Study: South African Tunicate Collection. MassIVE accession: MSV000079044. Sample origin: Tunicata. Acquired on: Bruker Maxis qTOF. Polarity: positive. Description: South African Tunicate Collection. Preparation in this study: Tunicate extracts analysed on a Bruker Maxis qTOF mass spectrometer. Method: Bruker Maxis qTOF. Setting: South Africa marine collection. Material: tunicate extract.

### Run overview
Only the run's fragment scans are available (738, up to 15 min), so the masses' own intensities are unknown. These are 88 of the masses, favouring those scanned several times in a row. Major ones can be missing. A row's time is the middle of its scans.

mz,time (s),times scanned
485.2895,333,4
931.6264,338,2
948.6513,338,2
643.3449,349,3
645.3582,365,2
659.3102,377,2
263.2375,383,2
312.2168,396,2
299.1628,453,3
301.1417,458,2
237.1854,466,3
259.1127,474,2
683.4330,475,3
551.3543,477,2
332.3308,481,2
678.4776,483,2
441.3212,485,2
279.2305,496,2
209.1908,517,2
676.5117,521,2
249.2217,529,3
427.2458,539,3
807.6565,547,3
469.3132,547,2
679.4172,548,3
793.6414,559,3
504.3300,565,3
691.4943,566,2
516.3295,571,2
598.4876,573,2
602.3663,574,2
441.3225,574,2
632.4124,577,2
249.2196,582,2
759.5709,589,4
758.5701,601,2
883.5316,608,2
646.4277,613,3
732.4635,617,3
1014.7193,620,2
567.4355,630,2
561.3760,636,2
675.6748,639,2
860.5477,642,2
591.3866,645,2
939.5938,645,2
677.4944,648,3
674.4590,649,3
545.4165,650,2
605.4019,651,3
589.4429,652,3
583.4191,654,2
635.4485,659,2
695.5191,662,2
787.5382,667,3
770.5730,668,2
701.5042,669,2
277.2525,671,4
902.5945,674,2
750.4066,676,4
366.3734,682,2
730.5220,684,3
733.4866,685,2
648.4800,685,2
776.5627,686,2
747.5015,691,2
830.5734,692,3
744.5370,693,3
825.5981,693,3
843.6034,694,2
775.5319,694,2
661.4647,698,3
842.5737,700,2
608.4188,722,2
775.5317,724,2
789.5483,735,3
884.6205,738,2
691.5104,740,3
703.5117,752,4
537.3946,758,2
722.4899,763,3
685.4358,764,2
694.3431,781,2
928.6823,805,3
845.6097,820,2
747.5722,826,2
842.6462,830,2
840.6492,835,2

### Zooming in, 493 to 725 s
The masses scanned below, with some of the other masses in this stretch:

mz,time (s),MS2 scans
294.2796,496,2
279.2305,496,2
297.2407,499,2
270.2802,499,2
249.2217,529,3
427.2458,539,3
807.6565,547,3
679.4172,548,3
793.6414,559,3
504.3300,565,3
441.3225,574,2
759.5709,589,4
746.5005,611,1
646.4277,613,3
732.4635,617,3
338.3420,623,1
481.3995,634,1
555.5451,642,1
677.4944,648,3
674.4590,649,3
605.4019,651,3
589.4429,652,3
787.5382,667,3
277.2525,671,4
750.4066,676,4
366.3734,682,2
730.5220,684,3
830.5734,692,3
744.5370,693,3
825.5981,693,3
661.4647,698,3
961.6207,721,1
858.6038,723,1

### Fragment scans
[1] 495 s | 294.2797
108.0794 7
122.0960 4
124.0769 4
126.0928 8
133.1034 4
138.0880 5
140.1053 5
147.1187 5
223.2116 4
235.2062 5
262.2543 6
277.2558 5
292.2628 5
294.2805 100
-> Ion formula probably C19H36NO+.

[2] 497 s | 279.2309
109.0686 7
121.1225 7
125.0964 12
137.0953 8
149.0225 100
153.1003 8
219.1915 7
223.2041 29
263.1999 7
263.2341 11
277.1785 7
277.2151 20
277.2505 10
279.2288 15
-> Ion formula probably C18H31O2+. The call may need more than this one scan. Much of the strong signal is not assigned to this ion.

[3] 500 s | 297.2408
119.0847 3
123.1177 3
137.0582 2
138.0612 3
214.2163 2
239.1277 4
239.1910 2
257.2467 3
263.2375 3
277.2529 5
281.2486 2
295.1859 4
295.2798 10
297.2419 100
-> Ion formula probably C18H33O3+. The call may need more than this one scan.

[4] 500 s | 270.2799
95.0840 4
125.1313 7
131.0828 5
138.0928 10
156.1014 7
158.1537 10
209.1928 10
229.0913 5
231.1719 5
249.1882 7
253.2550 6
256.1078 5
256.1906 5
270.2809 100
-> Ion formula probably C17H36NO+.

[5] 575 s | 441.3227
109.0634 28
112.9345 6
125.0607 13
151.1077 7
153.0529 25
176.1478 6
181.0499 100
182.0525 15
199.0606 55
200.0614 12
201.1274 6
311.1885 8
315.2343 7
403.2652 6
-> Low-mass fragments fit 125.0607 C7H9O2+.

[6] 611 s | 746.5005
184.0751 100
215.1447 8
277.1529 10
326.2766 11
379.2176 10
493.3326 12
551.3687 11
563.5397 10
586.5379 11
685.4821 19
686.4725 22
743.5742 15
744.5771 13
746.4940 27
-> Tentative formulas, best first: C39H73NO10P+ 0.09.

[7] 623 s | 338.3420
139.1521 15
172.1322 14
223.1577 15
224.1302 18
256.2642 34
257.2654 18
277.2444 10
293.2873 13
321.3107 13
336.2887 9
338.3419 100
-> Ion formula probably C22H44NO+.

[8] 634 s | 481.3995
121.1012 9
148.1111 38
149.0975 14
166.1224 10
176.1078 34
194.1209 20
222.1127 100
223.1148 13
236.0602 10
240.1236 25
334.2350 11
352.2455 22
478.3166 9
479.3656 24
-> Ion formula probably C28H53N2O4+. This ion alone may not settle the call. Confidence 0.80.
Fragment ions:
121.1012 = C9H13+
148.1111 = C10H14N+
149.0975 = C10H13O+
166.1224 = C10H16NO+
176.1078 = C11H14NO+
222.1127 = C12H16NO3+
240.1236 = C12H18NO4+

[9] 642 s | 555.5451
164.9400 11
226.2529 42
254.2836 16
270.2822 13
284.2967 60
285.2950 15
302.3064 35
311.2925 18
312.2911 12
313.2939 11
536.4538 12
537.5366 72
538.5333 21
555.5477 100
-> C34H71N2O3+; most likely C34H67NO3 as [M+NH4]+. No structure assigned. Confidence 0.75.
Fragment ions:
226.2529 = C15H32N+
254.2836 = C17H36N+
284.2967 = C18H38NO+
302.3064 = C18H40NO2+
311.2925 = C20H39O2+
312.2911 = C19H38NO2+
537.5366 = C34H69N2O2+ loss of H2O
555.5477 = C34H71N2O3+ precursor

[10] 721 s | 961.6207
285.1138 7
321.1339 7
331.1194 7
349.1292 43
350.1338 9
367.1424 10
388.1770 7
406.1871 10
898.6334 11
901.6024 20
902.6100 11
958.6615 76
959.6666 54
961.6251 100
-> Mass differences fit C2H4O2 to 901.6024.

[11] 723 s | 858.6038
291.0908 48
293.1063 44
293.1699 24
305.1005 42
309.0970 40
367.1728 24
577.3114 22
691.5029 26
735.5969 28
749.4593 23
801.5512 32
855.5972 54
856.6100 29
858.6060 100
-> Unknown.

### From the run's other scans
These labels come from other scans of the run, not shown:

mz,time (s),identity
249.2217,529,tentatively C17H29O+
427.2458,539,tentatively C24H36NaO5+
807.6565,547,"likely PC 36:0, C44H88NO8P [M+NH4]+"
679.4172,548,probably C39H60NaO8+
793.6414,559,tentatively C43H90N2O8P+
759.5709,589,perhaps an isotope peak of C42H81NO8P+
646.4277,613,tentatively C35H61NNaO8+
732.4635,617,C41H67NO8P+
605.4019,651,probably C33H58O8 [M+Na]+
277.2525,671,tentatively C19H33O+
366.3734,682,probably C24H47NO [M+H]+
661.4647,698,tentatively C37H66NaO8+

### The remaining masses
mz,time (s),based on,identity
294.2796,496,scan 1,tentatively C19H36NO+
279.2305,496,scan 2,tentatively C18H31O2+ (the spectrum may be mixed)
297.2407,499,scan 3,tentatively C18H33O3+
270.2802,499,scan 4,tentatively C17H36NO+
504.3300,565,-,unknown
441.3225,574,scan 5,unknown
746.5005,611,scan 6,unknown
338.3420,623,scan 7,tentatively C22H44NO+
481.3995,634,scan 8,tentatively C28H53N2O4+
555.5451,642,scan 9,probably C34H67NO3 [M+NH4]+
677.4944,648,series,"likely an ethoxylated polymer, in a series with steps of C2H4O"
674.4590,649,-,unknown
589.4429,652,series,"likely an ethoxylated polymer, in a series with steps of C2H4O"
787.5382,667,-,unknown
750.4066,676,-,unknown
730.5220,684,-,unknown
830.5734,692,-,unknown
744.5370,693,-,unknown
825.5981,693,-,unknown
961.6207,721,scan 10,unknown
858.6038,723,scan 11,unknown